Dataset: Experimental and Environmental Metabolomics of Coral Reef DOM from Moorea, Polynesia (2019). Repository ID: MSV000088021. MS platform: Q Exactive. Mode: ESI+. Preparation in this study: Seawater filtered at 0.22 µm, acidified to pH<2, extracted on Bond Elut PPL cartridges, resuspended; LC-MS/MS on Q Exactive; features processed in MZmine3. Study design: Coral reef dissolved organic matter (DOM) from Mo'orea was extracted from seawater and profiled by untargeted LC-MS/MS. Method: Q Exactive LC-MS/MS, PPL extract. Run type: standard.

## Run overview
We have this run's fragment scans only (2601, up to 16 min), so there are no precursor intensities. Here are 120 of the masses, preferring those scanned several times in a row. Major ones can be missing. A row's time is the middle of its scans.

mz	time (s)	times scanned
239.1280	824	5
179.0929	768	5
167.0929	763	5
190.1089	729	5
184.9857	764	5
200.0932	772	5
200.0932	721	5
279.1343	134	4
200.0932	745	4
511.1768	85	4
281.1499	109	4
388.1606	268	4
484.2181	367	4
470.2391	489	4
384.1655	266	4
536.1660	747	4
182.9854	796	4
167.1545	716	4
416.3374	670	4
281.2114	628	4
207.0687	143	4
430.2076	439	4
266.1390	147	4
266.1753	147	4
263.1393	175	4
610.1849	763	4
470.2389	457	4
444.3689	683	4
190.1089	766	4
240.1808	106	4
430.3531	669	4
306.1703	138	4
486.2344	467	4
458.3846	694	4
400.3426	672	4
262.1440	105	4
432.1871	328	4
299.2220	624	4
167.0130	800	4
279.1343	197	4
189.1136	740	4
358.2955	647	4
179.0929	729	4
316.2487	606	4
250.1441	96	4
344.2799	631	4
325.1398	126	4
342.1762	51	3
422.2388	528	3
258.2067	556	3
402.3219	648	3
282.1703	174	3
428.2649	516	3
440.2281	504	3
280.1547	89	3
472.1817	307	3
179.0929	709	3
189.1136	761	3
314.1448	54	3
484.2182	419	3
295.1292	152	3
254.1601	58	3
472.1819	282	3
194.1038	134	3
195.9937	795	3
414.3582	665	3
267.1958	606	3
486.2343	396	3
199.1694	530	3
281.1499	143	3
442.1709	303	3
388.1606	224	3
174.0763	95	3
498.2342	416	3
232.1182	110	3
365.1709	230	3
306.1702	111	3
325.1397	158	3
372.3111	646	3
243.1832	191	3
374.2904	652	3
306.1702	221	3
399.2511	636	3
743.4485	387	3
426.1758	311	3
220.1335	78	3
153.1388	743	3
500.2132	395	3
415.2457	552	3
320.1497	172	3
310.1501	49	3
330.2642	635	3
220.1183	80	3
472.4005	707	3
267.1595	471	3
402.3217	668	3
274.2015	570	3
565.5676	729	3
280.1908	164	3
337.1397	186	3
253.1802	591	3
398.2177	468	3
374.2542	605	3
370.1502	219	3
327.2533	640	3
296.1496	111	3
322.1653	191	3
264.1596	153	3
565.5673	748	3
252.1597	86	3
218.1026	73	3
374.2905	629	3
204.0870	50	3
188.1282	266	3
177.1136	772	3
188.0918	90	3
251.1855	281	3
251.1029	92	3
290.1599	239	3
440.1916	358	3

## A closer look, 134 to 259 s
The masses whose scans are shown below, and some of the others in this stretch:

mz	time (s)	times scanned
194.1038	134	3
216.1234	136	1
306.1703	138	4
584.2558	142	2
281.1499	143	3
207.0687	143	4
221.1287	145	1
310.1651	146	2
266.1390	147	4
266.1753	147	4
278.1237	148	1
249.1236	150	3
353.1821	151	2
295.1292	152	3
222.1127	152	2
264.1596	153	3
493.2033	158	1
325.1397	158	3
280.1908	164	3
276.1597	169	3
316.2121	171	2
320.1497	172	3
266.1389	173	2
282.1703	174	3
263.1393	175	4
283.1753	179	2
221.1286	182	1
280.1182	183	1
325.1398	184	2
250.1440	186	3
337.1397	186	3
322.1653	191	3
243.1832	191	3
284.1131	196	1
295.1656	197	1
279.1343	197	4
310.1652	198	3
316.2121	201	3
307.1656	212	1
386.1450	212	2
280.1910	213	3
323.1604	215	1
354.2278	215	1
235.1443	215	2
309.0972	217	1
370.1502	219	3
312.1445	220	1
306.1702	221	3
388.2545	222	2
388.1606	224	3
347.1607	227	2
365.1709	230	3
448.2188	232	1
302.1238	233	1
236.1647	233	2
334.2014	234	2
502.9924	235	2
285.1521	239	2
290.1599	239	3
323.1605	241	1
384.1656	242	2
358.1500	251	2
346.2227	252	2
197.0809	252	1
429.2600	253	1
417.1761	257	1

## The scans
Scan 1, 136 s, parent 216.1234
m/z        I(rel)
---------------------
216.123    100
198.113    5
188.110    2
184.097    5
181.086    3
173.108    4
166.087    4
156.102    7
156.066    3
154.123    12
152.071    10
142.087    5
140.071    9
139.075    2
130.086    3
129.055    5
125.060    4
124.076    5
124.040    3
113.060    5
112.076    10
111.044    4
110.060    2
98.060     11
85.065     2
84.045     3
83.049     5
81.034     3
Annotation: Composition C10H18NO4+; not identified further.
Assigned peaks:
- 81.034: C5H5O+
- 83.049: C5H7O+
- 84.045: C4H6NO+
- 85.065: C5H9O+
- 98.060: C5H8NO+
- 110.060: C6H8NO+
- 111.044: C6H7O2+
- 112.076: C6H10NO+
- 113.060: C6H9O2+
- 124.076: C7H10NO+ (loss of C3H8O3)
- 125.060: C7H9O2+ (loss of C3H9NO2)
- 129.055: C6H9O3+ (loss of C4H9NO)
- 130.086: C6H12NO2+ (loss of C4H6O2)
- 139.075: C8H11O2+ (loss of C2H7NO2)
- 140.071: C7H10NO2+ (loss of C3H8O2)
- 142.087: C7H12NO2+ (loss of C3H6O2)
- 152.071: C8H10NO2+
- 154.123: C9H16NO+ (loss of CH2O3)
- 156.066: C7H10NO3+ (loss of C3H8O)
- 156.102: C8H14NO2+ (loss of C2H4O2)
- 166.087: C9H12NO2+
- 181.086: C10H13O3+ (loss of H2O + NH3)
- 184.097: C9H14NO3+ (loss of CH4O)
- 198.113: C10H16NO3+ (loss of H2O)
- 216.123: precursor

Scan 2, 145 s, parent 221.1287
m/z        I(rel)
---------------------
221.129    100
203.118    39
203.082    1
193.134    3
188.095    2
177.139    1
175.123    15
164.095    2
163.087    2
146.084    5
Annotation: Likely formula C12H16N2O2 ([M+H]+, ion C12H17N2O2+).
Assigned peaks:
- 146.084: C9H10N2+•
- 163.087: C9H11N2O+ (loss of C3H6O)
- 175.123: C11H15N2+ (loss of CH2O2)
- 193.134: C11H17N2O+ (loss of CO)
- 203.118: C12H15N2O+ (loss of H2O)
- 221.129: precursor

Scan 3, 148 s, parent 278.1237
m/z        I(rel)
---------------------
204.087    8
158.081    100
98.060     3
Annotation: Likely formula C11H19NO7 ([M+H]+, ion C11H20NO7+). Likely class: Carboxylic acids and derivatives.
Assigned peaks:
- 158.081: C7H12NO3+
- 204.087: C8H14NO5+ (loss of C3H6O2)

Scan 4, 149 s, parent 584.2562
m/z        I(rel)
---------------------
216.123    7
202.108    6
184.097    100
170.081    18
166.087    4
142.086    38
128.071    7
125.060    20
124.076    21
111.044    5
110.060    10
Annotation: Composition C24H42NO15+; not identified further. Likely class: Organooxygen compounds.
Assigned peaks:
- 110.060: C6H8NO+
- 111.044: C6H7O2+
- 124.076: C7H10NO+
- 125.060: C7H9O2+
- 128.071: C6H10NO2+
- 142.086: C7H12NO2+
- 170.081: C8H12NO3+
- 184.097: C9H14NO3+
- 202.108: C9H16NO4+
- 216.123: C10H18NO4+

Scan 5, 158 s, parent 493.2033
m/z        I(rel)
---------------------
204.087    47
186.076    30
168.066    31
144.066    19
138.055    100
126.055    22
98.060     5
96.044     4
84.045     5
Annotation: Composition C20H33N2O12+; not identified further. Likely class: Organooxygen compounds.
Assigned peaks:
- 84.045: C4H6NO+
- 98.060: C5H8NO+
- 126.055: C6H8NO2+
- 138.055: C7H8NO2+
- 144.066: C6H10NO3+
- 168.066: C8H10NO3+
- 186.076: C8H12NO4+
- 204.087: C8H14NO5+

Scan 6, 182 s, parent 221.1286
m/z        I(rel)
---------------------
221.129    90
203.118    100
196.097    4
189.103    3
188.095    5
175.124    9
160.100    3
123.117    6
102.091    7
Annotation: Likely formula C12H16N2O2 ([M+H]+, ion C12H17N2O2+).
Assigned peaks:
- 102.091: C5H12NO+
- 123.117: C9H15+ (loss of C3H2N2O2)
- 175.124: C11H15N2+ (loss of CH2O2)
- 203.118: C12H15N2O+ (loss of H2O)
- 221.129: precursor

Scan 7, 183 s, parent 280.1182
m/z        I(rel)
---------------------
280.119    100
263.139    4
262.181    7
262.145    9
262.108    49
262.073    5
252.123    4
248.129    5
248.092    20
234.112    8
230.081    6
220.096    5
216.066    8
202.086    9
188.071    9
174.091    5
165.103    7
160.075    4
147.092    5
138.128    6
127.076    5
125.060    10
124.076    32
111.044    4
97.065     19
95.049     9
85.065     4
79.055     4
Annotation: Probably not a sample metabolite as such: calcium adduct ion, CaC11H23NO3Na+.

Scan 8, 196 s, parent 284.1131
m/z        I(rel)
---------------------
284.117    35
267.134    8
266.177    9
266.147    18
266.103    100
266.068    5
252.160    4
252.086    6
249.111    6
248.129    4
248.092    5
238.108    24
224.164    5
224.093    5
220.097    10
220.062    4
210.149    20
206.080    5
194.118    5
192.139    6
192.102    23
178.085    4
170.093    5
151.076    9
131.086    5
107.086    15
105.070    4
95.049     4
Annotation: Likely formula C13H17NO6 ([M+H]+, ion C13H18NO6+).
Assigned peaks:
- 95.049: C6H7O+
- 105.070: C8H9+
- 107.086: C8H11+
- 131.086: C10H11+
- 151.076: C9H11O2+
- 192.102: C11H14NO2+ (loss of C2H4O4)
- 194.118: C11H16NO2+ (loss of C2H2O4)
- 220.097: C12H14NO3+ (loss of CH2O2 + H2O)
- 224.093: C11H14NO4+ (loss of C2H4O2)
- 238.108: C12H16NO4+ (loss of CH2O2)
- 248.092: C13H14NO4+ (loss of 2 H2O)
- 266.103: C13H16NO5+ (loss of H2O)
- 284.117: precursor

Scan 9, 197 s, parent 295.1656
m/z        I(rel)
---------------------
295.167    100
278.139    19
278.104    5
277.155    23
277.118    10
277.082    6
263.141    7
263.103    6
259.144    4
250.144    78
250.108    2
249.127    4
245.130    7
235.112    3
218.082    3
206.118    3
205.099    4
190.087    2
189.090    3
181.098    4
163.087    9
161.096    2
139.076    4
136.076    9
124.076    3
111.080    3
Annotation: Composition C15H23N2O4+; not identified further.
Assigned peaks:
- 136.076: C8H10NO+
- 139.076: C8H11O2+
- 163.087: C9H11N2O+
- 181.098: C9H13N2O2+
- 245.130: C14H17N2O2+
- 250.144: C14H20NO3+ (loss of CH3NO)
- 259.144: C15H19N2O2+ (loss of 2 H2O)
- 277.155: C15H21N2O3+ (loss of H2O)
- 278.139: C15H20NO4+ (loss of NH3)
- 295.167: precursor

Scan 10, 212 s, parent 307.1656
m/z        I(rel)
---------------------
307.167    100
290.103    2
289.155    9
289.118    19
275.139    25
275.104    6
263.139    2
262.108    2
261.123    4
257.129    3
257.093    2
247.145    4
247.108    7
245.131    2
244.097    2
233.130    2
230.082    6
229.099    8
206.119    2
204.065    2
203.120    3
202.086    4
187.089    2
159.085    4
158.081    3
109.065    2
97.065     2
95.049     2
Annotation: Ion formula probably C16H23N2O4+.
Assigned peaks:
- 95.049: C6H7O+
- 97.065: C6H9O+
- 109.065: C7H9O+
- 158.081: C7H12NO3+
- 202.086: C12H12NO2+
- 204.065: C11H10NO3+
- 206.119: C12H16NO2+
- 230.082: C13H12NO3+
- 244.097: C14H14NO3+
- 247.108: C13H15N2O3+ (loss of C3H8O)
- 247.145: C14H19N2O2+ (loss of C2H4O2)
- 257.129: C15H17N2O2+
- 261.123: C14H17N2O3+ (loss of C2H6O)
- 262.108: C14H16NO4+ (loss of C2H7N)
- 263.139: C14H19N2O3+ (loss of C2H4O)
- 275.139: C15H19N2O3+ (loss of CH4O)
- 289.155: C16H21N2O3+ (loss of H2O)
- 307.167: precursor

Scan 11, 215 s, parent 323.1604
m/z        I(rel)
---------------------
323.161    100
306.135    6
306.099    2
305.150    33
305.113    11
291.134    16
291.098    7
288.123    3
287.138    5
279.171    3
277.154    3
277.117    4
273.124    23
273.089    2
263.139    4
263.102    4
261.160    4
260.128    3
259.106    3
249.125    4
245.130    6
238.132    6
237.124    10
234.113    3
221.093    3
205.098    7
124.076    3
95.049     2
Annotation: Ion formula probably C16H23N2O5+.
Assigned peaks:
- 95.049: C6H7O+
- 124.076: C7H10NO+
- 205.098: C11H13N2O2+
- 221.093: C11H13N2O3+
- 234.113: C13H16NO3+ (loss of C3H7NO2)
- 237.124: C12H17N2O3+ (loss of C4H6O2)
- 238.132: C12H18N2O3+•
- 260.128: C15H18NO3+ (loss of CH5NO2)
- 261.160: C15H21N2O2+ (loss of CH2O3)
- 263.102: C13H15N2O4+ (loss of C3H8O)
- 263.139: C14H19N2O3+ (loss of C2H4O2)
- 273.124: C15H17N2O3+
- 279.171: C15H23N2O3+ (loss of CO2)
- 288.123: C16H18NO4+ (loss of H2O + NH3)
- 291.134: C15H19N2O4+ (loss of CH4O)
- 305.150: C16H21N2O4+ (loss of H2O)
- 323.161: precursor

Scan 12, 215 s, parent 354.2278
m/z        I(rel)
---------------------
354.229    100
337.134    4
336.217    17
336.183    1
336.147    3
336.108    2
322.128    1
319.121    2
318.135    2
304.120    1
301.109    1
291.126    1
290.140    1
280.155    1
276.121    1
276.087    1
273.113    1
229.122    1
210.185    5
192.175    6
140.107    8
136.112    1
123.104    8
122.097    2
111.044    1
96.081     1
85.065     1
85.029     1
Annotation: Ion formula probably C19H32NO5+.
Assigned peaks:
- 85.029: C4H5O2+
- 85.065: C5H9O+
- 96.081: C6H10N+
- 111.044: C6H7O2+
- 122.097: C8H12N+
- 136.112: C9H14N+
- 140.107: C8H14NO+
- 192.175: C13H22N+
- 210.185: C13H24NO+
- 280.155: C15H22NO4+ (loss of C4H10O)
- 336.217: C19H30NO4+ (loss of H2O)
- 354.229: precursor

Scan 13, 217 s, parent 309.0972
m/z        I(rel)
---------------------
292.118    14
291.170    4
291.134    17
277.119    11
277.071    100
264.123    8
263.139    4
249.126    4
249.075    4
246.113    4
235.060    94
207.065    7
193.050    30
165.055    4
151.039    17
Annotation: Likely formula C15H16O7 ([M+H]+, ion C15H17O7+).
Assigned peaks:
- 151.039: C8H7O3+
- 193.050: C10H9O4+
- 207.065: C11H11O4+
- 235.060: C12H11O5+ (loss of C3H6O2)
- 277.071: C14H13O6+ (loss of CH4O)

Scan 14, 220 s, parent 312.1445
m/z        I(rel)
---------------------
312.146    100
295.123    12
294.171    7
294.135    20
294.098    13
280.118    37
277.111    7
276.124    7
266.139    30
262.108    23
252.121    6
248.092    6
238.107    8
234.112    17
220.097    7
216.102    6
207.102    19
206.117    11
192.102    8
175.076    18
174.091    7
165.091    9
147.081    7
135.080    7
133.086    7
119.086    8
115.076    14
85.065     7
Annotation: Likely formula C15H21NO6 ([M+H]+, ion C15H22NO6+).
Assigned peaks:
- 85.065: C5H9O+
- 115.076: C6H11O2+
- 119.086: C9H11+
- 133.086: C6H13O3+
- 135.080: C9H11O+
- 147.081: C10H11O+
- 165.091: C10H13O2+
- 174.091: C11H12NO+
- 175.076: C11H11O2+
- 192.102: C11H14NO2+
- 206.117: C12H16NO2+
- 207.102: C12H15O3+
- 216.102: C13H14NO2+
- 220.097: C12H14NO3+ (loss of C3H8O3)
- 234.112: C13H16NO3+ (loss of C2H6O3)
- 238.107: C12H16NO4+ (loss of C3H6O2)
- 248.092: C13H14NO4+
- 262.108: C14H16NO4+
- 266.139: C14H20NO4+ (loss of CH2O2)
- 276.124: C15H18NO4+ (loss of 2 H2O)
- 280.118: C14H18NO5+ (loss of CH4O)
- 294.135: C15H20NO5+ (loss of H2O)
- 312.146: precursor

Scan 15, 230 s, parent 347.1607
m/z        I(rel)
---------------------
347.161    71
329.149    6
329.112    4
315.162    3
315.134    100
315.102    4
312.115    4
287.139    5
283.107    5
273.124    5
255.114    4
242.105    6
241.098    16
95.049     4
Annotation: Composition C18H23N2O5+; not identified further.
Assigned peaks:
- 241.098: C14H13N2O2+
- 273.124: C15H17N2O3+ (loss of C3H6O2)
- 283.107: C16H15N2O3+
- 287.139: C16H19N2O3+ (loss of C2H4O2)
- 315.134: C17H19N2O4+ (loss of CH4O)
- 329.149: C18H21N2O4+ (loss of H2O)
- 347.161: precursor

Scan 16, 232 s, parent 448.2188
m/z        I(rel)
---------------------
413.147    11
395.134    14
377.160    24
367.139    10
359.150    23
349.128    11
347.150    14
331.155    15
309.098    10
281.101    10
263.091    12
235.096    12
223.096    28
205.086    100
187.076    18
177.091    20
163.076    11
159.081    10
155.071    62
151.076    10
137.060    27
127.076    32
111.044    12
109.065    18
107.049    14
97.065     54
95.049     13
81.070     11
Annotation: Likely formula C20H30O10 ([M+NH4]+, ion C20H34NO10+).
Assigned peaks:
- 81.070: C6H9+
- 95.049: C6H7O+
- 97.065: C6H9O+
- 107.049: C7H7O+
- 109.065: C7H9O+
- 111.044: C6H7O2+
- 127.076: C7H11O2+
- 137.060: C8H9O2+
- 151.076: C9H11O2+
- 155.071: C8H11O3+
- 159.081: C11H11O+
- 163.076: C10H11O2+
- 177.091: C11H13O2+
- 187.076: C12H11O2+
- 205.086: C12H13O3+
- 223.096: C12H15O4+
- 235.096: C13H15O4+
- 331.155: C19H23O5+
- 347.150: C19H23O6+
- 349.128: C18H21O7+
- 359.150: C20H23O6+
- 367.139: C18H23O8+
- 377.160: C20H25O7+

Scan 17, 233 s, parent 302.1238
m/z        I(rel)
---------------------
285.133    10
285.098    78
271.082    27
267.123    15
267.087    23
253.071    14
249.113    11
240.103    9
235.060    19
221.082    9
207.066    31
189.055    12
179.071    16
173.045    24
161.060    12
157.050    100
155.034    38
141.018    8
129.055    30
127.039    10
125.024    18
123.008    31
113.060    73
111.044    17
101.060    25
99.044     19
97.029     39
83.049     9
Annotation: Likely formula C13H16O7 ([M+NH4]+, ion C13H20NO7+).
Assigned peaks:
- 83.049: C5H7O+
- 97.029: C5H5O2+
- 99.044: C5H7O2+
- 101.060: C5H9O2+
- 111.044: C6H7O2+
- 113.060: C6H9O2+
- 125.024: C6H5O3+
- 127.039: C6H7O3+
- 129.055: C6H9O3+
- 141.018: C6H5O4+
- 155.034: C7H7O4+
- 157.050: C7H9O4+
- 161.060: C10H9O2+
- 173.045: C7H9O5+
- 179.071: C10H11O3+
- 189.055: C11H9O3+
- 207.066: C11H11O4+
- 221.082: C12H13O4+
- 235.060: C12H11O5+
- 253.071: C12H13O6+
- 267.087: C13H15O6+ (loss of H2O + NH3)
- 271.082: C12H15O7+ (loss of CH5N)
- 285.098: C13H17O7+ (loss of NH3)

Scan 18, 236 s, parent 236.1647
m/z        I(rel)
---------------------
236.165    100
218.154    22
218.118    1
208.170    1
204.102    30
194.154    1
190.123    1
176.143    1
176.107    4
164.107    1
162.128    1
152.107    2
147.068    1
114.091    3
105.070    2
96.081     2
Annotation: Composition C14H22NO2+; not identified further.

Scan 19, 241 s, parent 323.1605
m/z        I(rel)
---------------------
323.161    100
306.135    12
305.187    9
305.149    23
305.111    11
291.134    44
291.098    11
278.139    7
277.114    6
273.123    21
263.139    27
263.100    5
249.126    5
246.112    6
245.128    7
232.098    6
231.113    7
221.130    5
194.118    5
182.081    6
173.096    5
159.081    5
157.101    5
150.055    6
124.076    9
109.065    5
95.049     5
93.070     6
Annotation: Composition C16H23N2O5+; not identified further.
Assigned peaks:
- 93.070: C7H9+
- 95.049: C6H7O+
- 109.065: C7H9O+
- 124.076: C7H10NO+
- 150.055: C8H8NO2+
- 157.101: C12H13+
- 159.081: C11H11O+
- 173.096: C12H13O+
- 182.081: C9H12NO3+
- 194.118: C11H16NO2+
- 231.113: C13H15N2O2+ (loss of C3H8O3)
- 232.098: C13H14NO3+ (loss of C3H9NO2)
- 245.128: C14H17N2O2+ (loss of C2H6O3)
- 246.112: C14H16NO3+ (loss of C2H7NO2)
- 263.139: C14H19N2O3+ (loss of C2H4O2)
- 273.123: C15H17N2O3+
- 278.139: C15H20NO4+ (loss of CH3NO)
- 291.134: C15H19N2O4+ (loss of CH4O)
- 305.149: C16H21N2O4+ (loss of H2O)
- 306.135: C16H20NO5+ (loss of NH3)
- 323.161: precursor

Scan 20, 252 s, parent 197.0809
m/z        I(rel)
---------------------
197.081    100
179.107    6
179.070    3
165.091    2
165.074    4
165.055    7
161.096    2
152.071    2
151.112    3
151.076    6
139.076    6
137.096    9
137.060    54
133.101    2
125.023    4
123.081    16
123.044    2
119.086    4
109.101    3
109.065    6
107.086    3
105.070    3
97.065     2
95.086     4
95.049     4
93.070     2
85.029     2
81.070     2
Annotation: Composition C10H13O4+; not identified further.
Assigned peaks:
- 81.070: C6H9+
- 85.029: C4H5O2+
- 93.070: C7H9+
- 95.049: C6H7O+
- 95.086: C7H11+
- 97.065: C6H9O+
- 105.070: C8H9+ (loss of C2H4O4)
- 107.086: C8H11+ (loss of C2H2O4)
- 109.065: C7H9O+ (loss of C3H4O3)
- 109.101: C8H13+ (loss of C2O4)
- 119.086: C9H11+ (loss of CH2O4)
- 123.044: C7H7O2+ (loss of C3H6O2)
- 123.081: C8H11O+ (loss of C2H2O3)
- 125.023: C6H5O3+ (loss of C4H8O)
- 137.060: C8H9O2+ (loss of C2H4O2)
- 139.076: C8H11O2+ (loss of C2H2O2)
- 151.076: C9H11O2+ (loss of CH2O2)
- 165.055: C9H9O3+ (loss of CH4O)
- 179.070: C10H11O3+ (loss of H2O)
- 197.081: precursor

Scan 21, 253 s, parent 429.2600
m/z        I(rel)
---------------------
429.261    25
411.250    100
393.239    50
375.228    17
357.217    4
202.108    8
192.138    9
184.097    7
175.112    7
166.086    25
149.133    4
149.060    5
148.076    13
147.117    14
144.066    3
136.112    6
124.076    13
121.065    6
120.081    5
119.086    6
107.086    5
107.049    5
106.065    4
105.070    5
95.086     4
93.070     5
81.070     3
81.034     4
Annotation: Likely formula C21H36N2O7 ([M+H]+, ion C21H37N2O7+).
Assigned peaks:
- 93.070: C7H9+
- 95.086: C7H11+
- 105.070: C8H9+
- 106.065: C7H8N+
- 107.049: C7H7O+
- 107.086: C8H11+
- 119.086: C9H11+
- 120.081: C8H10N+
- 121.065: C8H9O+
- 124.076: C7H10NO+
- 136.112: C9H14N+
- 147.117: C11H15+
- 148.076: C9H10NO+
- 149.060: C9H9O2+
- 149.133: C11H17+
- 166.086: C9H12NO2+
- 175.112: C12H15O+
- 184.097: C9H14NO3+
- 192.138: C12H18NO+
- 202.108: C9H16NO4+
- 375.228: C21H31N2O4+ (loss of 3 H2O)
- 393.239: C21H33N2O5+ (loss of 2 H2O)
- 411.250: C21H35N2O6+ (loss of H2O)
- 429.261: precursor

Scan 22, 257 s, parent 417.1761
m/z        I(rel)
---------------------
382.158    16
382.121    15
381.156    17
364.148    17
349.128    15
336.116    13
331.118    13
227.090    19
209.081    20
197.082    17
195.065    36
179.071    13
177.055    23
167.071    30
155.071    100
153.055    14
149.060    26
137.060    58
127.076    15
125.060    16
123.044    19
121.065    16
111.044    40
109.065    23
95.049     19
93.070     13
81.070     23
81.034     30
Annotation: Ion C19H29O10+; neutral C19H28O10, RDBE 6; structure open.
Assigned peaks:
- 81.034: C5H5O+
- 81.070: C6H9+
- 93.070: C7H9+
- 95.049: C6H7O+
- 109.065: C7H9O+
- 111.044: C6H7O2+
- 121.065: C8H9O+
- 123.044: C7H7O2+
- 125.060: C7H9O2+
- 127.076: C7H11O2+
- 137.060: C8H9O2+
- 149.060: C9H9O2+
- 153.055: C8H9O3+
- 155.071: C8H11O3+
- 167.071: C9H11O3+
- 177.055: C10H9O3+
- 179.071: C10H11O3+
- 195.065: C10H11O4+
- 197.082: C10H13O4+
- 209.081: C11H13O4+
- 331.118: C18H19O6+
- 349.128: C18H21O7+
- 381.156: C19H25O8+ (loss of 2 H2O)

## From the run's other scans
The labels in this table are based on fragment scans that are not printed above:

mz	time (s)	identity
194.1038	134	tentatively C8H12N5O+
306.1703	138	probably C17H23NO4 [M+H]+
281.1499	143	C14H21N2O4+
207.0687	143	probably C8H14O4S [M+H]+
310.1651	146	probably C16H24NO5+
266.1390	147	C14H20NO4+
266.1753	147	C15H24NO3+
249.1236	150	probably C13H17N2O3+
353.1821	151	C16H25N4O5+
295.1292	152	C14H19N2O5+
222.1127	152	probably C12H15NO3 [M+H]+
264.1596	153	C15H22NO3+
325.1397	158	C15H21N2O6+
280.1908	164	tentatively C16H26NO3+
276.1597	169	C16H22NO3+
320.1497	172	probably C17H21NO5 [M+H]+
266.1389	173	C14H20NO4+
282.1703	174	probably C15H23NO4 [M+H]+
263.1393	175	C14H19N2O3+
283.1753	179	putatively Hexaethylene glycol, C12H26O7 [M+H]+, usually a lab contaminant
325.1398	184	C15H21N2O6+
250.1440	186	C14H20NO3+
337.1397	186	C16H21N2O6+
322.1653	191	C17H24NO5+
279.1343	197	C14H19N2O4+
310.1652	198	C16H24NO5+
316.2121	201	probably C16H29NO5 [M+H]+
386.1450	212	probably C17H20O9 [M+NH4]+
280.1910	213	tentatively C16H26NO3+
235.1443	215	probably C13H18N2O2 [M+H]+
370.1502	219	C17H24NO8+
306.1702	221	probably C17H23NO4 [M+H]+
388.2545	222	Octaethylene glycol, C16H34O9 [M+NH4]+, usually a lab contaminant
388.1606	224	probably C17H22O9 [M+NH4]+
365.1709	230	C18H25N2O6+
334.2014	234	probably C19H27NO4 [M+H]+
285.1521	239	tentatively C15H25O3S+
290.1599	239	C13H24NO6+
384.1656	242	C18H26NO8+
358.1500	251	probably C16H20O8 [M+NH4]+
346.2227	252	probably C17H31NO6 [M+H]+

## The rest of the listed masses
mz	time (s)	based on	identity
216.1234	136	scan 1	C10H18NO4+
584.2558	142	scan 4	C24H42NO15+
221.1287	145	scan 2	probably C12H16N2O2 [M+H]+
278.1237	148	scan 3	probably C11H19NO7 [M+H]+
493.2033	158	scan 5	C20H33N2O12+
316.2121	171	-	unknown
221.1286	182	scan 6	probably C12H16N2O2 [M+H]+
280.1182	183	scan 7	probably a calcium adduct ion
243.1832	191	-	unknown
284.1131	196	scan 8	probably C13H17NO6 [M+H]+
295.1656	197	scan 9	C15H23N2O4+
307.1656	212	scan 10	tentatively C16H23N2O4+
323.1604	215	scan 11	tentatively C16H23N2O5+
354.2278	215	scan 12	tentatively C19H32NO5+
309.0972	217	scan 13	probably C15H16O7 [M+H]+
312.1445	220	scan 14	probably C15H21NO6 [M+H]+
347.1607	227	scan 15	C18H23N2O5+
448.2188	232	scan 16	probably C20H30O10 [M+NH4]+
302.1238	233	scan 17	probably C13H16O7 [M+NH4]+
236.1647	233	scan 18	probably C14H22NO2+
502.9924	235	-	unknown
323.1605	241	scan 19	C16H23N2O5+
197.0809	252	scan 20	C10H13O4+
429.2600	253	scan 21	probably C21H36N2O7 [M+H]+
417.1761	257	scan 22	C19H29O10+